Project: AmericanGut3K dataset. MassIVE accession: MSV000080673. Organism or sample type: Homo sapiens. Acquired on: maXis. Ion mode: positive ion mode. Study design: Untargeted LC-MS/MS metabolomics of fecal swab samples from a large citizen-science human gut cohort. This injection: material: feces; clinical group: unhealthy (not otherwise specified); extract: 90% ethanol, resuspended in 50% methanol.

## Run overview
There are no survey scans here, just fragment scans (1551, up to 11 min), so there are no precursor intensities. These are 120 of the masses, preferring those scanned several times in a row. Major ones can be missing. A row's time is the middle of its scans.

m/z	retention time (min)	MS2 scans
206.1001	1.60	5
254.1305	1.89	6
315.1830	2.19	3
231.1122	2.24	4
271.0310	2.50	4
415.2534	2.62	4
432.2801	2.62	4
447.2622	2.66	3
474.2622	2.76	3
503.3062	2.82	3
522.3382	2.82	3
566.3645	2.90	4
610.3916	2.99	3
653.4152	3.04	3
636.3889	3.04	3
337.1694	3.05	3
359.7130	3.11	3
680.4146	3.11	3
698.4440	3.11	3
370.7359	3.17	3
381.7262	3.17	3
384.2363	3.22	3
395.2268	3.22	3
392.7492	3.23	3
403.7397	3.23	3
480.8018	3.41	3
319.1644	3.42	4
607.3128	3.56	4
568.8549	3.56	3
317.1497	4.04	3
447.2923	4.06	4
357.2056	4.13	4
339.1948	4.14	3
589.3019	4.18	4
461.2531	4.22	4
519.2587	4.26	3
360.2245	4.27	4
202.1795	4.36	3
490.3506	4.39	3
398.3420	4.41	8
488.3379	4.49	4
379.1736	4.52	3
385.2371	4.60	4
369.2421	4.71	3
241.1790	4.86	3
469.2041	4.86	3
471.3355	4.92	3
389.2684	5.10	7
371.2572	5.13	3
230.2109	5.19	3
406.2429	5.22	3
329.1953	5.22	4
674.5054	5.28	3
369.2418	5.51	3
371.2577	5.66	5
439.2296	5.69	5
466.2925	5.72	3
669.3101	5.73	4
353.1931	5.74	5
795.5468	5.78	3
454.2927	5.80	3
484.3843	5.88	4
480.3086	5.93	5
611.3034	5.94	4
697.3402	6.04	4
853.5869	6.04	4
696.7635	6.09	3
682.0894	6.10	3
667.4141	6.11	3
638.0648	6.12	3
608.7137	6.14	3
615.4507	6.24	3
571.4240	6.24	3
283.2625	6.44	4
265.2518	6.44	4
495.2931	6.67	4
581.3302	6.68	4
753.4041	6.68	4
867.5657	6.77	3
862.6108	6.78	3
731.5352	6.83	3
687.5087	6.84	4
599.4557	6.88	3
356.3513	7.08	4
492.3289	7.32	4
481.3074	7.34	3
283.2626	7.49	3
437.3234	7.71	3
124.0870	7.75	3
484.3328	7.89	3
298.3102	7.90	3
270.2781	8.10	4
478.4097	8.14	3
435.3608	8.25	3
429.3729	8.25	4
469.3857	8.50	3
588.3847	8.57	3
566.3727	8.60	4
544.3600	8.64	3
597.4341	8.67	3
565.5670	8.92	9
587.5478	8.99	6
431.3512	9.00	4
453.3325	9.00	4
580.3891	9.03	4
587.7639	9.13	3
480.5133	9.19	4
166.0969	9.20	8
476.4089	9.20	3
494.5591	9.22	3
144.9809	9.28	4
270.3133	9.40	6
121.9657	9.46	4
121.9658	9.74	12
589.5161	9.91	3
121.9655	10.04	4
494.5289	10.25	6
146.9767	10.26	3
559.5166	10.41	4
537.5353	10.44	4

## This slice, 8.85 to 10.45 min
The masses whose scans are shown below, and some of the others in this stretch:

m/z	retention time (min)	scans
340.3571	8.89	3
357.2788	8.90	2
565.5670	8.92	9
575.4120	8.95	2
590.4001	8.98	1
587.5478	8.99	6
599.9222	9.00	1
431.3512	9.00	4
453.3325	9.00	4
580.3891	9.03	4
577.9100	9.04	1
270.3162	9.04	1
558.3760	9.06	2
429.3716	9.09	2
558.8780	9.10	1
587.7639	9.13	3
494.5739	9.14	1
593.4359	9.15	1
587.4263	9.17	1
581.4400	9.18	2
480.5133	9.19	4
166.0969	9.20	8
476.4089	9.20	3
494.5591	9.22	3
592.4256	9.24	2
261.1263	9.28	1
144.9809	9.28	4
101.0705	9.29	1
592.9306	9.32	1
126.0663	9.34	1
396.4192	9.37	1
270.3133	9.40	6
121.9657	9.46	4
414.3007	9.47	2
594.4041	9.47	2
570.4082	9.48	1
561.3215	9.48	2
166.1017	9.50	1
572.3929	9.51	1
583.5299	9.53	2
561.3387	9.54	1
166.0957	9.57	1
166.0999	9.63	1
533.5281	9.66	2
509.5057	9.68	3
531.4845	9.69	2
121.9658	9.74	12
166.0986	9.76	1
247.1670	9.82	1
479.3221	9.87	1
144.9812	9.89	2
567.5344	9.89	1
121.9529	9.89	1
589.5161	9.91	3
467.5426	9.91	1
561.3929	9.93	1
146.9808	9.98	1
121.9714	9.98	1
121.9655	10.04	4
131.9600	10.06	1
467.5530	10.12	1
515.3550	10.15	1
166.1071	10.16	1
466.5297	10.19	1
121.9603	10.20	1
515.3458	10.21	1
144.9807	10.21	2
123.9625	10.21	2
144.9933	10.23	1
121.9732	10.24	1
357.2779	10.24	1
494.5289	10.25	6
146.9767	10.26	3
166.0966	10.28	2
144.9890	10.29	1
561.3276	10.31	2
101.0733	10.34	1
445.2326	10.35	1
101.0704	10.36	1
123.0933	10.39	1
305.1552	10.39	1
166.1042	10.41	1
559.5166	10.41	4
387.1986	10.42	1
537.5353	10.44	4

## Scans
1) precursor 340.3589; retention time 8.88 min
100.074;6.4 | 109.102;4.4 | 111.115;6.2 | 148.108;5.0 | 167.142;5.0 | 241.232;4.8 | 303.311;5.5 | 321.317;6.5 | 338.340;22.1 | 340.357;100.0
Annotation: Tentative composition C22H46NO+. A better scan would help confirm this.

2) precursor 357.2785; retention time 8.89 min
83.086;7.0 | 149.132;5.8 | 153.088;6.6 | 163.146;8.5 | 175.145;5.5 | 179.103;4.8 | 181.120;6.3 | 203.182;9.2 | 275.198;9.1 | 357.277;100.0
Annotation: Tentative composition C24H37O2+.

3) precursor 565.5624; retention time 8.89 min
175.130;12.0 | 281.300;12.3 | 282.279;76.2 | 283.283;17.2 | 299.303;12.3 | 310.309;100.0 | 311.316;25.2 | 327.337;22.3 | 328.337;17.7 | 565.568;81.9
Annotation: [M+H]+ of C36H72N2O2; a weak lead is N-[2-(hexadecanoylamino)ethyl]octadecanamide, CCCCCCCCCCCCCCCCCC(=O)NCCNC(=O)CCCCCCCCCCCCCCC or something close to it. A better scan would help confirm this.
Fragment ions: 282.279 C18H36NO+; 299.303 C18H39N2O+; 310.309 C20H40NO+; 327.337 C20H43N2O+; 565.568 C36H73N2O2+ (precursor)

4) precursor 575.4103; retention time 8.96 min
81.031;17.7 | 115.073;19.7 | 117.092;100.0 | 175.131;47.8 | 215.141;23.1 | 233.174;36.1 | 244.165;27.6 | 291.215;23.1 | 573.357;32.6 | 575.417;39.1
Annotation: Formula: undetermined. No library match.

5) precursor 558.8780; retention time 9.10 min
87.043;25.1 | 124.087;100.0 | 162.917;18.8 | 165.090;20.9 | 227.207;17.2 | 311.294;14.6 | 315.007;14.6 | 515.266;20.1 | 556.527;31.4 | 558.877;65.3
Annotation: Formula: undetermined. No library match.

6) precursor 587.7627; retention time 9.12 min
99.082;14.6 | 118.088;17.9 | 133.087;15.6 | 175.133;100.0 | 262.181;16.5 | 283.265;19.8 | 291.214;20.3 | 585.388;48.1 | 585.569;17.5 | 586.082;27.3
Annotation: Formula: undetermined. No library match.

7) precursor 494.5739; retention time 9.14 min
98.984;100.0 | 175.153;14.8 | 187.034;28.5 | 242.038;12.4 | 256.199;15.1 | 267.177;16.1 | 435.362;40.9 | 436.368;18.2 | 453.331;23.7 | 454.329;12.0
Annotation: Formula: undetermined. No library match.

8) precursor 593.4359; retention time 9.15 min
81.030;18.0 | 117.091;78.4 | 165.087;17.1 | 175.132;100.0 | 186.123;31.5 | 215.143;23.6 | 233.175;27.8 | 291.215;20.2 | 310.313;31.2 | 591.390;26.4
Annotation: Small ions: 117.091 C6H13O2+. Formula: undetermined. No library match.

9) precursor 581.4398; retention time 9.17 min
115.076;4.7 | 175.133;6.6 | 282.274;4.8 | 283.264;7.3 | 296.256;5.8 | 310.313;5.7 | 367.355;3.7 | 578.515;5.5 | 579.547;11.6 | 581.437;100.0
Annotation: Tentative composition C32H62NaO7+. A better scan would help confirm this.

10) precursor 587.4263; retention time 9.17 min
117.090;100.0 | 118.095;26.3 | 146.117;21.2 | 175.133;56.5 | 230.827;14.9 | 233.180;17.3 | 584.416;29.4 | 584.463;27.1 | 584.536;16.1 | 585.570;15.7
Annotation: Small ions: 146.117 C7H16NO2+. Formula: undetermined. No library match.

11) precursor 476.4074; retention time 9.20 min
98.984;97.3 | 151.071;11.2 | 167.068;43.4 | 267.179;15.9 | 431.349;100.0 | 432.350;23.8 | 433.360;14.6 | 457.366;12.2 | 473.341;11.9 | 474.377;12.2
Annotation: Tentative composition C30H54NO3+. A better scan would help confirm this. Some main peaks are unassigned, so the spectrum may be mixed.

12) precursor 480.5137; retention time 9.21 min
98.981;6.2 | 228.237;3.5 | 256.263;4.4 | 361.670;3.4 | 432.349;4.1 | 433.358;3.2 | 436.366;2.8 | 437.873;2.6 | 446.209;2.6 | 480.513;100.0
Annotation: Tentative composition C32H66NO+. A better scan would help confirm this.

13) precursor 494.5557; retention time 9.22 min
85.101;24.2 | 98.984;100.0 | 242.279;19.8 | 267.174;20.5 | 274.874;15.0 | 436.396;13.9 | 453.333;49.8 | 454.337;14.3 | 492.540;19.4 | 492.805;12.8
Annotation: Small ions: 85.101 C6H13+. Formula: undetermined. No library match.

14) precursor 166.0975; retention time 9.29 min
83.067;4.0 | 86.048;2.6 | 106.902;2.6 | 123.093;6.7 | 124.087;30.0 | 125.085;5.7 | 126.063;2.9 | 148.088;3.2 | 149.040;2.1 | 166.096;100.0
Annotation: Ion C8H12N3O+, likely [M+H]+ of C8H11N3O; structure open. A better scan would help confirm this.
Fragment ions: 124.087 C6H10N3+ loss of C2H2O; 166.096 C8H12N3O+ (precursor)

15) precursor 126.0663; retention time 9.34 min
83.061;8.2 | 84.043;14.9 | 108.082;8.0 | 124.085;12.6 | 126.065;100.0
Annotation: Tentative composition C5H8N3O+.

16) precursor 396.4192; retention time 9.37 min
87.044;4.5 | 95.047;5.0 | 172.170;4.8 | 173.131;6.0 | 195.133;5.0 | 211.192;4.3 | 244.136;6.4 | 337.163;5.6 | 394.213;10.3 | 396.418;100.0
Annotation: Tentative composition C26H54NO+. A better scan would help confirm this.

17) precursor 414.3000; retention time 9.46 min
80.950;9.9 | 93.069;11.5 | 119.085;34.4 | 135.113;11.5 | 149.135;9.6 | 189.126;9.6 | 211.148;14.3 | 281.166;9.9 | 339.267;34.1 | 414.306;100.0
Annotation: Mass differences fit C2H5NO2 to 339.267. Small ions: 119.085 C9H11+, 93.069 C7H9+. Formula: undetermined. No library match.

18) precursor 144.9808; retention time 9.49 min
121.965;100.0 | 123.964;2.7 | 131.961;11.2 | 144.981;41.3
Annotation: Likely inorganic or metal-containing ion.

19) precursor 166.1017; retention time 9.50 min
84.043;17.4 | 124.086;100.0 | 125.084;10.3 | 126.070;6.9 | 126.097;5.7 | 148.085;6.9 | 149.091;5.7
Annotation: Formula: undetermined. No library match.

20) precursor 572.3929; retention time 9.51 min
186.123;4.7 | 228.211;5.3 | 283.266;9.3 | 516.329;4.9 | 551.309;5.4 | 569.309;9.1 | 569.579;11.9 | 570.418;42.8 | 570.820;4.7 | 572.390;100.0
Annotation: Mass differences fit C4H8 to 516.329. Formula: undetermined. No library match.

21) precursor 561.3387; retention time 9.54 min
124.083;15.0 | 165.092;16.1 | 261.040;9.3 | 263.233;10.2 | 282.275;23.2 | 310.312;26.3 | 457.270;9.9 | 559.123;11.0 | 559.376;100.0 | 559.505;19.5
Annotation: Formula: undetermined. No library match.

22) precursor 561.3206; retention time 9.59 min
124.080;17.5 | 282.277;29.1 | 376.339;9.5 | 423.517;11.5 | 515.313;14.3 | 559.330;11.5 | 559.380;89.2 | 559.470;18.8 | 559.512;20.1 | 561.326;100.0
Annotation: Mass differences fit CH2O2 to 515.313. Formula: undetermined. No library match.

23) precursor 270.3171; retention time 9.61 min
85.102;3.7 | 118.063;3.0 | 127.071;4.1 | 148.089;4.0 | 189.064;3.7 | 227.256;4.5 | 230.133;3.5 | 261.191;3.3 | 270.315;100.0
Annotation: Ion formula C18H40N+; adduct and structure open. A better scan would help confirm this.

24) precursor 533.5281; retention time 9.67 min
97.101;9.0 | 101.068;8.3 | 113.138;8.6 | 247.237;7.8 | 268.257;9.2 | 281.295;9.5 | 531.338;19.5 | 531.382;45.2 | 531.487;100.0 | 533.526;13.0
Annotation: Tentative composition C36H69O2+. A better scan would help confirm this. Some main peaks are unassigned, so the spectrum may be mixed.

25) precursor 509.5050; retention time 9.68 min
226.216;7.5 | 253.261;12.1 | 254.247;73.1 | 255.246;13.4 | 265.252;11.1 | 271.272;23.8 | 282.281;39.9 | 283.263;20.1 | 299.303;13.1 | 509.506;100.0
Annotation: Tentative composition C32H65N2O2+. A better scan would help confirm this.
Fragment ions: 226.216 C14H28NO+; 254.247 C16H32NO+; 265.252 C18H33O+; 271.272 C16H35N2O+; 283.263 C18H35O2+; 299.303 C18H39N2O+; 509.506 C32H65N2O2+ (precursor)
Ranked candidates for C32H64N2O2 [M+H]+: N-[2-(tetradecanoylamino)ethyl]hexadecanamide, CCCCCCCCCCCCCCCC(=O)NCCNC(=O)CCCCCCCCCCCCC 9%; N-[4-(tetradecanoylamino)butyl]tetradecanamide, CCCCCCCCCCCCCC(=O)NCCCCNC(=O)CCCCCCCCCCCCC 3%; not listed 88%

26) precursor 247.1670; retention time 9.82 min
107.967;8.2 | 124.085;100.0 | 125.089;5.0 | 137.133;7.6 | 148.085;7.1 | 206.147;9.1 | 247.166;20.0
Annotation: Tentative composition C12H19N6+. A better scan would help confirm this. Some main peaks are unassigned, so the spectrum may be mixed.

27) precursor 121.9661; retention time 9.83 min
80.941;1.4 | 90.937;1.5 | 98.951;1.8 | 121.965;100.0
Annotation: Likely inorganic or metal-containing ion. A better scan would help confirm this.

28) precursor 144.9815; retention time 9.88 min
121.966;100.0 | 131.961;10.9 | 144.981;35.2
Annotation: Likely inorganic or metal-containing ion.

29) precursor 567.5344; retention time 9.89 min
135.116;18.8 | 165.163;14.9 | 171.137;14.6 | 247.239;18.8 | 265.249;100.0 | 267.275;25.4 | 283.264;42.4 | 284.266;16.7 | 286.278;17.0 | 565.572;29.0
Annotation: Ion formula C36H71O4+; adduct and structure open. A better scan would help confirm this. Some main peaks are unassigned, so the spectrum may be mixed.

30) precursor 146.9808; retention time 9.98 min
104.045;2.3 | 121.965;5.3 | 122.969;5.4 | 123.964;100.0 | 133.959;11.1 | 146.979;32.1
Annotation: Likely inorganic or metal-containing ion.

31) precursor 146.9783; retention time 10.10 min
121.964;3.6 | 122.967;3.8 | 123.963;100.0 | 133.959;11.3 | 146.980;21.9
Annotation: Likely inorganic or metal-containing ion.

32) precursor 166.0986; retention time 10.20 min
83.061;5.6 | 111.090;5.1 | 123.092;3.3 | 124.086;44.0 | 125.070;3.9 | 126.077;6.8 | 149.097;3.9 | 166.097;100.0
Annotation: Ion C8H12N3O+, likely [M+H]+ of C8H11N3O; structure open.
Fragment ions: 111.090 C6H11N2+ loss of C2HNO; 123.092 C7H11N2+ loss of HNCO; 124.086 C6H10N3+ loss of C2H2O; 125.070 C6H9N2O+ loss of C2H3N; 166.097 C8H12N3O+ (precursor)
Ranked candidates for C8H11N3O [M+H]+: N-(2,4-diaminophenyl)acetamide, CC(=O)Nc1ccc(N)cc1N 6%; CC(=O)Nc1ccc(C)c(N)n1 (in silico) 5%; CC(=O)Nc1nc(N)ccc1C (in silico) 4%; CC(=O)Nc1cc(C)cc(N)n1 (in silico) 4%; not listed 81%

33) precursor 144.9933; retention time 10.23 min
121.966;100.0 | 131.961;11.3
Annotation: Likely inorganic or metal-containing ion.

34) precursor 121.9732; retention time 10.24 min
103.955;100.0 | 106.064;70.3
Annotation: Likely inorganic or metal-containing ion. A better scan would help confirm this.

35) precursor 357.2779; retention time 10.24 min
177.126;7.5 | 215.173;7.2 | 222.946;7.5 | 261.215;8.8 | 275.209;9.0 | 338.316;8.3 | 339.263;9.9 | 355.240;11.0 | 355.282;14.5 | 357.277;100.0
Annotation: Tentative composition C24H37O2+.

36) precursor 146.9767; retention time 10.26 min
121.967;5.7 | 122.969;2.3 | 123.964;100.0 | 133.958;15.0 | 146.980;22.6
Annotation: Likely inorganic or metal-containing ion.

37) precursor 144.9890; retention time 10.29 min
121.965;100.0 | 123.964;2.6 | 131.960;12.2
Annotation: Likely inorganic or metal-containing ion.

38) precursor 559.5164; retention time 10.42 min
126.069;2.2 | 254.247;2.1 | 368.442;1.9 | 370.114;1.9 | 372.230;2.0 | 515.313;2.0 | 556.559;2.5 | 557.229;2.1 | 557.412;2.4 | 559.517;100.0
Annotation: Tentative composition C34H68N2NaO2+. Another ion of the same compound would help confirm this.

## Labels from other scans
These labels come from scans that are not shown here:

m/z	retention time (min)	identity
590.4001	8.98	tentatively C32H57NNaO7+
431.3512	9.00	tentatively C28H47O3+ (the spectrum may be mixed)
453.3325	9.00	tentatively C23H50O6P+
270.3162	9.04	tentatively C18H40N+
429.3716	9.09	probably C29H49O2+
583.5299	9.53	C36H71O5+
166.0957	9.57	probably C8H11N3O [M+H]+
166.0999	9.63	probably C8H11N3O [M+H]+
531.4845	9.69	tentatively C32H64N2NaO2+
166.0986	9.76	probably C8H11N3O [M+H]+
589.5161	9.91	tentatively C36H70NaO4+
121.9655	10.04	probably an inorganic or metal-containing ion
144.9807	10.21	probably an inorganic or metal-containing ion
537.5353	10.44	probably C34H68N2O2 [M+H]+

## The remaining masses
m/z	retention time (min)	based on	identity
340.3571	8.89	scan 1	tentatively C22H46NO+
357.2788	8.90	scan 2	tentatively C24H37O2+
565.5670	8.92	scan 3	tentatively N-[2-(hexadecanoylamino)ethyl]octadecanamide or an isomer, C36H72N2O2 [M+H]+, usually a lab contaminant
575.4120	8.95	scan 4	no label
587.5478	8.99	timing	probably [M+Na]+ of the molecule that gives 565.5670 (tentatively N-[2-(hexadecanoylamino)ethyl]octadecanamide or an isomer), usually a lab contaminant
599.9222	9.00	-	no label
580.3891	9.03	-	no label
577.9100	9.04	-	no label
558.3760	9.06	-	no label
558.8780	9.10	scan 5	no label
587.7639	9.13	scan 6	no label
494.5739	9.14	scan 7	no label
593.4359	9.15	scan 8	no label
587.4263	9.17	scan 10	no label
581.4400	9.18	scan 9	tentatively C32H62NaO7+
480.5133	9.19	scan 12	tentatively C32H66NO+
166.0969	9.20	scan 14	probably C8H11N3O [M+H]+
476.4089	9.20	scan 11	tentatively C30H54NO3+ (the spectrum may be mixed)
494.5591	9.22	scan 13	no label
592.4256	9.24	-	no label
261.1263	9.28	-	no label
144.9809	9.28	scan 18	probably an inorganic or metal-containing ion
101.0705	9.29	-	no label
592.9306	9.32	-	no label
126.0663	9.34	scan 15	tentatively C5H8N3O+
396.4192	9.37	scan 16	tentatively C26H54NO+
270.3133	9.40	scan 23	probably C18H40N+
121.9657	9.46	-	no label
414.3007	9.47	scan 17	no label
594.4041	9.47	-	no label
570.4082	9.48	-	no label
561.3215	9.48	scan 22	no label
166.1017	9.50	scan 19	no label
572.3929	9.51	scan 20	no label
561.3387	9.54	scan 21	no label
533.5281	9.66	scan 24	tentatively C36H69O2+ (the spectrum may be mixed)
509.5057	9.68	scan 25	tentatively C32H65N2O2+
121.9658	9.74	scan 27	probably an inorganic or metal-containing ion
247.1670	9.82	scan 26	tentatively C12H19N6+ (the spectrum may be mixed)
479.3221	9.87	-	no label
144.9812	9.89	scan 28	probably an inorganic or metal-containing ion
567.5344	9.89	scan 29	probably C36H71O4+ (the spectrum may be mixed)
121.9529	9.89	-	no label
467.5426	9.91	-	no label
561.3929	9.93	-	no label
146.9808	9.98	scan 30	probably an inorganic or metal-containing ion
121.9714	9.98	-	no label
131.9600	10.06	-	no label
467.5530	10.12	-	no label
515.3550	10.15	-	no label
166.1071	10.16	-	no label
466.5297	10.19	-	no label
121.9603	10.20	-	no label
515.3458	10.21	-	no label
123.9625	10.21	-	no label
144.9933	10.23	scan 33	probably an inorganic or metal-containing ion
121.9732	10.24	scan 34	probably an inorganic or metal-containing ion
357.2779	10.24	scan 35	tentatively C24H37O2+
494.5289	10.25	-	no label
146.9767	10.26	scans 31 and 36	probably an inorganic or metal-containing ion
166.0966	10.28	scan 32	probably C8H11N3O [M+H]+
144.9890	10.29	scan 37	probably an inorganic or metal-containing ion
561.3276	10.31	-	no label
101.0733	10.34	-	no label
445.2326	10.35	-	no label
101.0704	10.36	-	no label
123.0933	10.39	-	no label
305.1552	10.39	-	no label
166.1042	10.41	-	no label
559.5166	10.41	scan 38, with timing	probably [M+Na]+ of the molecule that gives 537.5353 (C34H68N2O2)
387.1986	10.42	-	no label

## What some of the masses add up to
- At 8.92 min, 2 masses probably come from one molecule, tentatively N-[2-(hexadecanoylamino)ethyl]octadecanamide or an isomer (C36H72N2O2), usually a lab contaminant: 565.5670 [M+H]+ and 587.5478 [M+Na]+.
- At 10.44 min, 2 masses probably come from one molecule, C34H68N2O2: 537.5353 [M+H]+ and 559.5166 [M+Na]+.